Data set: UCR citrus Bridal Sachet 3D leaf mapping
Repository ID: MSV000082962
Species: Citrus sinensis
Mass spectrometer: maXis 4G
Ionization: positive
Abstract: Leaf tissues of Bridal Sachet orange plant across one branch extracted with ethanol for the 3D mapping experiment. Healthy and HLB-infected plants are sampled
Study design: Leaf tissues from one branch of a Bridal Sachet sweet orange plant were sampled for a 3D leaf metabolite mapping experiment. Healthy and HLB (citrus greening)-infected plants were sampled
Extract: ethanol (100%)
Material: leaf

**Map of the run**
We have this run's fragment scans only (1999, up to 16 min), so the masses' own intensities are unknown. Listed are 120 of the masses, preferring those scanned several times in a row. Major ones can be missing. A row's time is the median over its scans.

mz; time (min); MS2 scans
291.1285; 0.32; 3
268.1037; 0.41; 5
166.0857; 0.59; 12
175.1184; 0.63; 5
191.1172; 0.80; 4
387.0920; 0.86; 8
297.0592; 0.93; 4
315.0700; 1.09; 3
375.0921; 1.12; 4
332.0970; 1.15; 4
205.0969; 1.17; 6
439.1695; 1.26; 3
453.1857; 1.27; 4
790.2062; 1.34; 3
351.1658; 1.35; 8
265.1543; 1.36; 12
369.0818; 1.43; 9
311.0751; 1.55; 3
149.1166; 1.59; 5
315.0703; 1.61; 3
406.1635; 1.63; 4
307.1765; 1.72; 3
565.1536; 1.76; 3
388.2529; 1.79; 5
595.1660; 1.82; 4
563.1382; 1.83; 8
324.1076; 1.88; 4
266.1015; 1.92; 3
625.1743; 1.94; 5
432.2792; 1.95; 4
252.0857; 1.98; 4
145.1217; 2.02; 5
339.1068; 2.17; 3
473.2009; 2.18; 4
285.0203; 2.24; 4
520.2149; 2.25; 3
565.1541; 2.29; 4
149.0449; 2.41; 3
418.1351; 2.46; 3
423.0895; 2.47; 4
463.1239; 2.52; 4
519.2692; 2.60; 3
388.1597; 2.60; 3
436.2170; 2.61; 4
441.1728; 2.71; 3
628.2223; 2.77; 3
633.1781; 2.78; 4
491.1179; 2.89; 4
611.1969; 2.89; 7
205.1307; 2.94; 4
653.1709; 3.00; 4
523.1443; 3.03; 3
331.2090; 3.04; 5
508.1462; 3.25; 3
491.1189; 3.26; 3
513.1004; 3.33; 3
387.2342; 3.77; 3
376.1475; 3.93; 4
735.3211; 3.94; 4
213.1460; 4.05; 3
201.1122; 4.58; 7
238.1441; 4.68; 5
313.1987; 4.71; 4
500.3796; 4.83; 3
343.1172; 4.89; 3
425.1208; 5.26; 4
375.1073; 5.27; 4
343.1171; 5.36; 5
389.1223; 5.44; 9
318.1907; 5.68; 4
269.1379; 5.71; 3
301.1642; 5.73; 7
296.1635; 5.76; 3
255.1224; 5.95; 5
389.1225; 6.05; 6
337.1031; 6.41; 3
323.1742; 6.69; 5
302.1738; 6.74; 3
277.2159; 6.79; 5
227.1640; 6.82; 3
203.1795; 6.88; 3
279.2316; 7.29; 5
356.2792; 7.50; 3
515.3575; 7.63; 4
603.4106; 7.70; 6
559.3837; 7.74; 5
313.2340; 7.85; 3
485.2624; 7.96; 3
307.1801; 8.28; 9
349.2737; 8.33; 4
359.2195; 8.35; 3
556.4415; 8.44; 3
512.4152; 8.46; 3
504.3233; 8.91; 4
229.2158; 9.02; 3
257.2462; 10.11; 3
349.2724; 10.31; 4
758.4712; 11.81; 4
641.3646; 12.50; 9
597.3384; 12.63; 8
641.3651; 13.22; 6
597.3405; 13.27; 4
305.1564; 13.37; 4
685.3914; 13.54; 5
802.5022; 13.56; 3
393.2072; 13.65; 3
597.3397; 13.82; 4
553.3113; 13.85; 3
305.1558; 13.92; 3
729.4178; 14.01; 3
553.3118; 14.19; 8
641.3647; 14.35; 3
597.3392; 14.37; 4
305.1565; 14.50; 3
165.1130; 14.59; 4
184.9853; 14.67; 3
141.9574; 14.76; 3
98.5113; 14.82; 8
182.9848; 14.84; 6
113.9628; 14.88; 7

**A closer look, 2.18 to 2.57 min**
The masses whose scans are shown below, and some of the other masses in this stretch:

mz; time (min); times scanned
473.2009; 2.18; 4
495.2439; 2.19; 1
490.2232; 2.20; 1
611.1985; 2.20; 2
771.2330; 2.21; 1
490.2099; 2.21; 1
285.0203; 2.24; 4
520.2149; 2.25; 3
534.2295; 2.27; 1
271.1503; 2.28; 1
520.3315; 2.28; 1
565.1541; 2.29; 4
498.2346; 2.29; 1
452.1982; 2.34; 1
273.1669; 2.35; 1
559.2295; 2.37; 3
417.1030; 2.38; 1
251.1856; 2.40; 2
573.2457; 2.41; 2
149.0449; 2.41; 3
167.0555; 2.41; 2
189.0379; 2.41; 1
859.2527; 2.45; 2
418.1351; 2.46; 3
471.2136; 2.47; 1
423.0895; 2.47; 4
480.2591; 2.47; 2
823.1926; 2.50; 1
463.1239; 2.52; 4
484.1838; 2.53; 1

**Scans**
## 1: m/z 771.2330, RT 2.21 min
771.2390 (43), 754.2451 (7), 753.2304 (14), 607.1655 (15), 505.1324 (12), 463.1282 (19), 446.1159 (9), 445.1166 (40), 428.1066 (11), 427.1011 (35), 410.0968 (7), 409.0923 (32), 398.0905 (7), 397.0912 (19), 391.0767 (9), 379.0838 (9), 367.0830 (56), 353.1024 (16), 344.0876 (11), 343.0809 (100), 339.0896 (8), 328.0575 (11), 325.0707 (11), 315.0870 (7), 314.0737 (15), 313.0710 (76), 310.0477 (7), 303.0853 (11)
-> [M+H]+ of C34H42O20; a weak lead is 7-O-[alpha-rhamnosyl-(1->2)-glucosyl]isoscoparin, COc1cc(-c2cc(=O)c3c(O)c(C4OC(CO)C(O)C(O)C4O)c(OC4OC(CO)C(O)C(O)C4OC4OC(C)C(O)C(O)C4O)cc3o2)ccc1O or something close to it. Confidence 0.52. Likely class: Flavonoids.
Annotated peaks:
  303.0853: C16H15O6+
  313.0710: C17H13O6+
  315.0870: C17H15O6+
  325.0707: C18H13O6+
  328.0575: C17H12O7+•
  339.0896: C12H19O11+
  343.0809: C18H15O7+
  344.0876: C18H16O7+•
  353.1024: C20H17O6+
  367.0830: C20H15O7+
  397.0912: C21H17O8+
  409.0923: C22H17O8+
  427.1011: C22H19O9+
  445.1166: C15H25O15+
  463.1282: C15H27O16+
  505.1324: C24H25O12+
  607.1655: C28H31O15+
  771.2390: C34H43O20+ precursor

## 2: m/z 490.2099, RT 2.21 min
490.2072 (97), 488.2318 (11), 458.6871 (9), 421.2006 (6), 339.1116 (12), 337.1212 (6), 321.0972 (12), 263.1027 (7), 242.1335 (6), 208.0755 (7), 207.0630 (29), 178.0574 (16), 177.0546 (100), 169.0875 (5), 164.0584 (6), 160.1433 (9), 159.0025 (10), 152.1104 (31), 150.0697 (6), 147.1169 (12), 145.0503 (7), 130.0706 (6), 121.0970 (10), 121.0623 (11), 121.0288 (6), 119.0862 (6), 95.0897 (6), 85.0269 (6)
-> By mass alone: 160.1433 C7H18N3O+, 147.1169 C11H15+, 119.0862 C9H11+.

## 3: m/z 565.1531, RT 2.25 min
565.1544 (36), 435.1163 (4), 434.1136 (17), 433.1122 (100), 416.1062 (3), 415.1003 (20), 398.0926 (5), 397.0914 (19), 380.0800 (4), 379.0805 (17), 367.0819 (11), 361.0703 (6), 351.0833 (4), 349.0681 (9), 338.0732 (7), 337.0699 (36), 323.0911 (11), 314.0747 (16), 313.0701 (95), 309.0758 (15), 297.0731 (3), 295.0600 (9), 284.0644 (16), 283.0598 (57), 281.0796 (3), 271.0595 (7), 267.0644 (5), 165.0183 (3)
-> Likely formula C26H28O14 ([M+H]+, ion C26H29O14+). Confidence 1.00. Likely class: Flavonoids.
Annotated peaks:
  267.0644: C16H11O4+
  271.0595: C15H11O5+
  283.0598: C16H11O5+
  295.0600: C17H11O5+
  309.0758: C18H13O5+
  313.0701: C17H13O6+
  323.0911: C19H15O5+
  337.0699: C19H13O6+
  367.0819: C20H15O7+
  397.0914: C21H17O8+
  415.1003: C21H19O9+
  433.1122: C21H21O10+
  565.1544: C26H29O14+ precursor
Possible structures for C26H28O14 [M+H]+ (probability):
  0.10 Isovitexin 2''-O-arabinoside, O=c1cc(-c2ccc(O)cc2)oc2cc(O)c(C3OC(CO)C(O)C(O)C3OC3OCC(O)C(O)C3O)c(O)c12
  0.06 O=c1cc(-c2ccc(O)cc2)oc2c(C3OC(CO)C(O)C(O)C3OC3OCC(O)C(O)C3O)c(O)cc(O)c12
  0.04 O=c1cc(-c2ccc(O)cc2)oc2c(C3OC(CO)C(O)C(O)C3OC3OC(CO)C(O)C3O)c(O)cc(O)c12
  0.80 none of these

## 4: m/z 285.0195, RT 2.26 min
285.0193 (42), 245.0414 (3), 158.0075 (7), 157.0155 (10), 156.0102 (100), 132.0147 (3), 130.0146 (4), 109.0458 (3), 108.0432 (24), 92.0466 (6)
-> [M+H]+ of C10H9ClN4O2S, probably Sulfachloropyridazine, Nc1ccc(S(=O)(=O)Nc2ccc(Cl)nn2)cc1. Confidence 0.90. Likely class: Benzene and substituted derivatives.
Possible structures for C10H9ClN4O2S [M+H]+ (probability):
  0.90 Sulfachloropyridazine, Nc1ccc(S(=O)(=O)Nc2ccc(Cl)nn2)cc1
  0.04 Sulfaclozine, Nc1ccc(S(=O)(=O)Nc2cncc(Cl)n2)cc1
  0.06 none of these

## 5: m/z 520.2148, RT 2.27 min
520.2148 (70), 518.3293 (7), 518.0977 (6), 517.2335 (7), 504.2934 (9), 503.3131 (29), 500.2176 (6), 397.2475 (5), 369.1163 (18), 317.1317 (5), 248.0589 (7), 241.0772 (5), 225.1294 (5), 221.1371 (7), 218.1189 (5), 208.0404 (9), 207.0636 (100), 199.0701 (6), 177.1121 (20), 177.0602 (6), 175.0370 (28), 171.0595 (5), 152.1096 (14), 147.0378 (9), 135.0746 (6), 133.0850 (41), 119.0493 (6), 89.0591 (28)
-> Ion formula C26H34NO10+; adduct and structure open. Confidence 0.97. Likely class: Cinnamic acids and derivatives. A better scan would help confirm this.
Annotated peaks:
  89.0591: C4H9O2+
  119.0493: C8H7O+
  133.0850: C6H13O3+
  177.1121: C8H17O4+
  207.0636: C11H11O4+
  221.1371: C10H21O5+
  369.1163: C17H21O9+
  520.2148: C26H34NO10+ precursor

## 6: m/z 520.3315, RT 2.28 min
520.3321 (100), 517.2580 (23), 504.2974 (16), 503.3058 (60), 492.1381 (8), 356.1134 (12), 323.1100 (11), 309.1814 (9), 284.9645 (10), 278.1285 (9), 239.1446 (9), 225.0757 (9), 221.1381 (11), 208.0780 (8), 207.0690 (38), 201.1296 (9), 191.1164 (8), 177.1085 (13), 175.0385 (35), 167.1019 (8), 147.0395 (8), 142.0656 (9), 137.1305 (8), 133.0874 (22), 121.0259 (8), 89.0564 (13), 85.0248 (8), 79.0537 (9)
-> Ion formula probably C22H50NO12+.

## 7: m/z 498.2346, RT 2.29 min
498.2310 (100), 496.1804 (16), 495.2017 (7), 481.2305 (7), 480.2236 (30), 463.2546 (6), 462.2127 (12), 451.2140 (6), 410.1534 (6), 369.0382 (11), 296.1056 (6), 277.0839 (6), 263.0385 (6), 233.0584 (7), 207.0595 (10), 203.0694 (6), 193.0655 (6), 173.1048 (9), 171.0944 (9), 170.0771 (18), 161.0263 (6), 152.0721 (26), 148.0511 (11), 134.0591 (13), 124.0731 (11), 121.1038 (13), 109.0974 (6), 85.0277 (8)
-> Mass differences fit H2O to 480.2236, 2 H2O to 462.2127. By mass alone: 85.0277 C4H5O2+.

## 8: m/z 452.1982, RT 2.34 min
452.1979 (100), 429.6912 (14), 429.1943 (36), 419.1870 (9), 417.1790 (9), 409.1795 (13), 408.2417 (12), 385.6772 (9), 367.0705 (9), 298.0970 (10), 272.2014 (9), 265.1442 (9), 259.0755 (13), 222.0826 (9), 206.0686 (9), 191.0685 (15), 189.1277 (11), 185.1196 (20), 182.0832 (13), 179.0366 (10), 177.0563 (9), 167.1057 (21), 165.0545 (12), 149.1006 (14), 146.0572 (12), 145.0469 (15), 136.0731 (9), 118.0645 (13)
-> By mass alone: 118.0645 C8H8N+.

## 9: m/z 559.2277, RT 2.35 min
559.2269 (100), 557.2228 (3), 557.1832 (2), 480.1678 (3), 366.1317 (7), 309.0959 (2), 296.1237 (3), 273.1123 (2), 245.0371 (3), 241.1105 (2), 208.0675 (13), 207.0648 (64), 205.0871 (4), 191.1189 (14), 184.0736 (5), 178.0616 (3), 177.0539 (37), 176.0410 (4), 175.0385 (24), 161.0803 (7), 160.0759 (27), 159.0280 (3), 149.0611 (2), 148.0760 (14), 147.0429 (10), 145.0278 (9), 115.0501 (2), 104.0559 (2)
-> Likely formula C28H34N2O10 ([M+H]+, ion C28H35N2O10+). Confidence 0.76.
Annotated peaks:
  145.0278: C9H5O2+
  147.0429: C9H7O2+
  148.0760: C9H10NO+
  159.0280: C6H7O5+
  160.0759: C10H10NO+
  175.0385: C10H7O3+
  177.0539: C10H9O3+
  191.1189: C11H15N2O+
  207.0648: C11H11O4+
  366.1317: C21H20NO5+
  480.1678: C26H26NO8+
Possible structures for C28H34N2O10 [M+H]+ (probability):
  0.16 CNCCc1c[nH]c2ccc(OC3OC(COC(=O)C=Cc4cc(OC)c(O)c(OC)c4)C(O)C(O)C3O)cc12 (in silico)
  0.84 none of these

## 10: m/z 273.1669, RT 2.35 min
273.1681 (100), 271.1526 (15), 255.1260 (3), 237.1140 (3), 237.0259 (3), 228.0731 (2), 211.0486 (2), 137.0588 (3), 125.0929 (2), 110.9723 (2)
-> Ion formula C12H26NaO5+; adduct and structure open. This ion alone may not settle the call.

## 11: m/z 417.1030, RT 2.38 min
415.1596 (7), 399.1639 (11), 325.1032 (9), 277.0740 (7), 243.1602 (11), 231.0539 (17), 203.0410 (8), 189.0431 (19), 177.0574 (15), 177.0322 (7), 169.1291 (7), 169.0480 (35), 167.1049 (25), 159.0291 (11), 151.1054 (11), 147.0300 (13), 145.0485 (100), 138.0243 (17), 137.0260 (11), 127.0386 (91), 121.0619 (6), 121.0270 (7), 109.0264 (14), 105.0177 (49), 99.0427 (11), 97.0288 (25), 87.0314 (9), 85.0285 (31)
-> Ion formula probably C17H21O12+. A better scan would help confirm this. Confidence 0.78.
Annotated peaks:
  85.0285: C4H5O2+
  97.0288: C5H5O2+
  105.0177: C3H5O4+
  127.0386: C6H7O3+
  145.0485: C6H9O4+
  159.0291: C6H7O5+

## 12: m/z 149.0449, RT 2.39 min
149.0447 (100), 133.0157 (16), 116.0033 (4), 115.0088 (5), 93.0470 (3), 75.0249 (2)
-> Ion formula probably C6H13S2+. A better scan would help confirm this.

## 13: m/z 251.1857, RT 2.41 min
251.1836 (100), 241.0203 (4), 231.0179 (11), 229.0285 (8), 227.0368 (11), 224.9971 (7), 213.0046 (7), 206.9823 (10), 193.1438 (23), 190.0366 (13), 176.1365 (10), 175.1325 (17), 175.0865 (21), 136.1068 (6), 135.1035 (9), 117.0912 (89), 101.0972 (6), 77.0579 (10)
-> Likely formula C12H26O5 ([M+H]+, ion C12H27O5+). A better scan would help confirm this. Confidence 0.71.
Annotated peaks:
  117.0912: C6H13O2+
  175.1325: C9H19O3+ (C3H8O2 lost)
  193.1438: C9H21O4+ (C3H6O lost)
  251.1836: C12H27O5+ precursor
Possible structures for C12H26O5 [M+H]+ (probability):
  0.13 Tetrapropylene glycol, CC(O)COC(C)COC(C)COC(C)CO
  0.03 CC(O)COC(C)COCC(C)OCC(C)O
  0.84 none of these

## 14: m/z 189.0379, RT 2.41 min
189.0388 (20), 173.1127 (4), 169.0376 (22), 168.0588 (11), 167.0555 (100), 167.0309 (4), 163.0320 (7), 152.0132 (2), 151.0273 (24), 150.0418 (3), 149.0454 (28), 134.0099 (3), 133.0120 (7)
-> Likely siloxane background ion. Confidence 0.95.

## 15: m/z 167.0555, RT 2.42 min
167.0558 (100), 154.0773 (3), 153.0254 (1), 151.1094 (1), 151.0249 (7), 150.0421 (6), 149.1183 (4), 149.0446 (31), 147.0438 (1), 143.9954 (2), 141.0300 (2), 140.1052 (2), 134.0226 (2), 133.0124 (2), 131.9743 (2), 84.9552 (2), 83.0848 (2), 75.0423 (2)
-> Likely formula C5H10O6 ([M+H]+, ion C5H11O6+). A better scan would help confirm this. Confidence 0.74.
Annotated peaks:
  133.0124: C4H5O5+
  149.0446: C5H9O5+ (H2O lost)
  167.0558: C5H11O6+ precursor
Possible structures for C5H10O6 [M+H]+ (probability):
  0.24 Xylonic acid, O=C(O)C(O)C(O)C(O)CO
  0.05 Xylan,Birch, OC1OC(O)C(O)C(O)C1O
  0.71 none of these

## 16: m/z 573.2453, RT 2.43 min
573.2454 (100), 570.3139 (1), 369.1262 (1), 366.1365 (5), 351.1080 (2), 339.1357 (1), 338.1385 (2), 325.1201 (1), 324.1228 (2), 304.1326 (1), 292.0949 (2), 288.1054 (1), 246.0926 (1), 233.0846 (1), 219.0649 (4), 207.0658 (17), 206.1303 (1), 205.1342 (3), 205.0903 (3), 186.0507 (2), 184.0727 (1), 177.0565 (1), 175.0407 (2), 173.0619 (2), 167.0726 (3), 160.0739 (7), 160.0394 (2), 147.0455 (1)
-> Likely formula C29H36N2O10 ([M+H]+, ion C29H37N2O10+). Confidence 0.70.
Annotated peaks:
  160.0394: C9H6NO2+
  167.0726: C12H9N+•
  205.1342: C12H17N2O+
  207.0658: C11H11O4+
  219.0649: C12H11O4+
  246.0926: C17H12NO+
  292.0949: C18H14NO3+
  304.1326: C20H18NO2+
  324.1228: C19H18NO4+
  338.1385: C20H20NO4+
  339.1357: C19H19N2O4+
  351.1080: C17H19O8+
  366.1365: C14H24NO10+
  369.1262: C16H21N2O8+
  573.2454: C29H37N2O10+ precursor

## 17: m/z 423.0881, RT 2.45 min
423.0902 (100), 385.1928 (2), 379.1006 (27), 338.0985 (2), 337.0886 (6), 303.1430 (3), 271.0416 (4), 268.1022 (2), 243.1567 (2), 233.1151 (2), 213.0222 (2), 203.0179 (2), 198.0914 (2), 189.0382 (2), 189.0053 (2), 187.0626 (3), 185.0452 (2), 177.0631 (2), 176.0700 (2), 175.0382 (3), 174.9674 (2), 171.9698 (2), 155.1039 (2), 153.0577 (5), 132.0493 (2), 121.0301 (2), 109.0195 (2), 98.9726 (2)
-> Ion formula probably C17H20NaO11+. A better scan would help confirm this. Confidence 0.80.
Annotated peaks:
  175.0382: C10H7O3+
  185.0452: C8H9O5+
  189.0382: C7H9O6+
  203.0179: C7H7O7+
  271.0416: C9H12NaO8+
  337.0886: C14H18NaO8+ (C3H2O3 lost)
  379.1006: C16H20NaO9+ (CO2 lost)
  423.0902: C17H20NaO11+ precursor

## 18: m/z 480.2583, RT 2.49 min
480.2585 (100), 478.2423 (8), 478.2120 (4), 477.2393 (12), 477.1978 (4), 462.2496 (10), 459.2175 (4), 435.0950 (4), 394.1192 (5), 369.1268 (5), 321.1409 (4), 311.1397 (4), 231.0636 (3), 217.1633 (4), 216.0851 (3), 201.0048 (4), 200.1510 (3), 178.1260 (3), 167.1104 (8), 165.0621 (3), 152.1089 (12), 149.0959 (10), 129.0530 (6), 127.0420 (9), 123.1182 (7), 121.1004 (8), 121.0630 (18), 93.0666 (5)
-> Ion formula C25H38NO8+; adduct and structure open. A better scan would help confirm this.

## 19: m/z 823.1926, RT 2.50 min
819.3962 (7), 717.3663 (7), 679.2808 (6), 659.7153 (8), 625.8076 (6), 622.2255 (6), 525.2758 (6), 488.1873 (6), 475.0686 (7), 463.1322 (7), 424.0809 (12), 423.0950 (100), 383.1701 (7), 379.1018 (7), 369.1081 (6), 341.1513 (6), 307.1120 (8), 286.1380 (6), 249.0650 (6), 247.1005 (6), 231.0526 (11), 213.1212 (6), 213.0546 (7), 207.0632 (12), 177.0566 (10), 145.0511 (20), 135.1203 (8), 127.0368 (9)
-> Ion formula C34H40NaO22+; adduct and structure open. A better scan would help confirm this. Confidence 0.91.
Annotated peaks:
  127.0368: C4H8NaO3+
  207.0632: C9H12NaO4+
  213.0546: C13H9O3+
  307.1120: C23H15O+
  369.1081: C22H18NaO4+
  383.1701: C19H27O8+
  423.0950: C12H23O16+

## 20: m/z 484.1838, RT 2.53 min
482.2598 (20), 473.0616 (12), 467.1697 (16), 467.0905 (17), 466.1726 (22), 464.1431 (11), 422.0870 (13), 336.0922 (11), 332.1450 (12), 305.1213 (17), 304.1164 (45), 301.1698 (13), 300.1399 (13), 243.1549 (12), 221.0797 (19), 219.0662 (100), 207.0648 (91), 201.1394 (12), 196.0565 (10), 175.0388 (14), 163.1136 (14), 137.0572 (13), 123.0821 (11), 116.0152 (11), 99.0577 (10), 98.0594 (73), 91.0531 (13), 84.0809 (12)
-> Mass differences fit H2O to 466.1726. By mass alone: 84.0809 C5H10N+. Formula candidates: C26H25F3N3O3+, score 0.09.

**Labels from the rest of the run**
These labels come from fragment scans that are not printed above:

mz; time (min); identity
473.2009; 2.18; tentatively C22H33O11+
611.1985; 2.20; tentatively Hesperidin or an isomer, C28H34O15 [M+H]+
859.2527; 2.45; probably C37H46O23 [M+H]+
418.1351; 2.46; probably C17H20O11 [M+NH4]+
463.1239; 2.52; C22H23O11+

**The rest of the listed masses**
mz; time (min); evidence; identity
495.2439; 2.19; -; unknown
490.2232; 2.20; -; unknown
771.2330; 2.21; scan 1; tentatively 7-O-[alpha-rhamnosyl-(1->2)-glucosyl]isoscoparin or an isomer, C34H42O20 [M+H]+
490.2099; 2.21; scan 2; unknown
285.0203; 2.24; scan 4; likely Sulfachloropyridazine, C10H9ClN4O2S [M+H]+, often an added standard
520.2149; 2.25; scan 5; probably C26H34NO10+
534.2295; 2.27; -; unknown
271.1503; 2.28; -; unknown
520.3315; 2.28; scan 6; tentatively C22H50NO12+
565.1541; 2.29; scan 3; probably C26H28O14 [M+H]+
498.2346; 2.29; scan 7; unknown
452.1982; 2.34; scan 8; unknown
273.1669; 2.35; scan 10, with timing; probably [M+Na]+ of the molecule that gives 251.1856 (C12H26O5)
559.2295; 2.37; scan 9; probably C28H34N2O10 [M+H]+
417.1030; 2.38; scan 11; tentatively C17H21O12+
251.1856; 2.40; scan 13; probably C12H26O5 [M+H]+
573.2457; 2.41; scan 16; probably C29H36N2O10 [M+H]+
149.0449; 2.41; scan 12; tentatively C6H13S2+
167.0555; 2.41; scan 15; probably C5H10O6 [M+H]+
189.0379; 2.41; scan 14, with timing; probably [M+Na]+ of the molecule that gives 167.0555 (C5H10O6)
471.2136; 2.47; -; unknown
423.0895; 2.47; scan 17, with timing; probably [M+Na]+ of the molecule that gives 418.1351 (C17H20O11)
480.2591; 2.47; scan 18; probably C25H38NO8+
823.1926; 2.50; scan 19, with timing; probably [2M+Na]+ of the molecule that gives 418.1351 (C17H20O11)
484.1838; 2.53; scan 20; unknown

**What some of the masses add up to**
- At 2.40 min, 2 masses probably come from one molecule, C12H26O5: 251.1856 [M+H]+ and 273.1669 [M+Na]+.
- At 2.41 min, 2 masses probably come from one molecule, C5H10O6: 167.0555 [M+H]+ and 189.0379 [M+Na]+.
- At 2.46 min, 3 masses probably come from one molecule, C17H20O11: 418.1351 [M+NH4]+, 423.0895 [M+Na]+ and 823.1926 [2M+Na]+.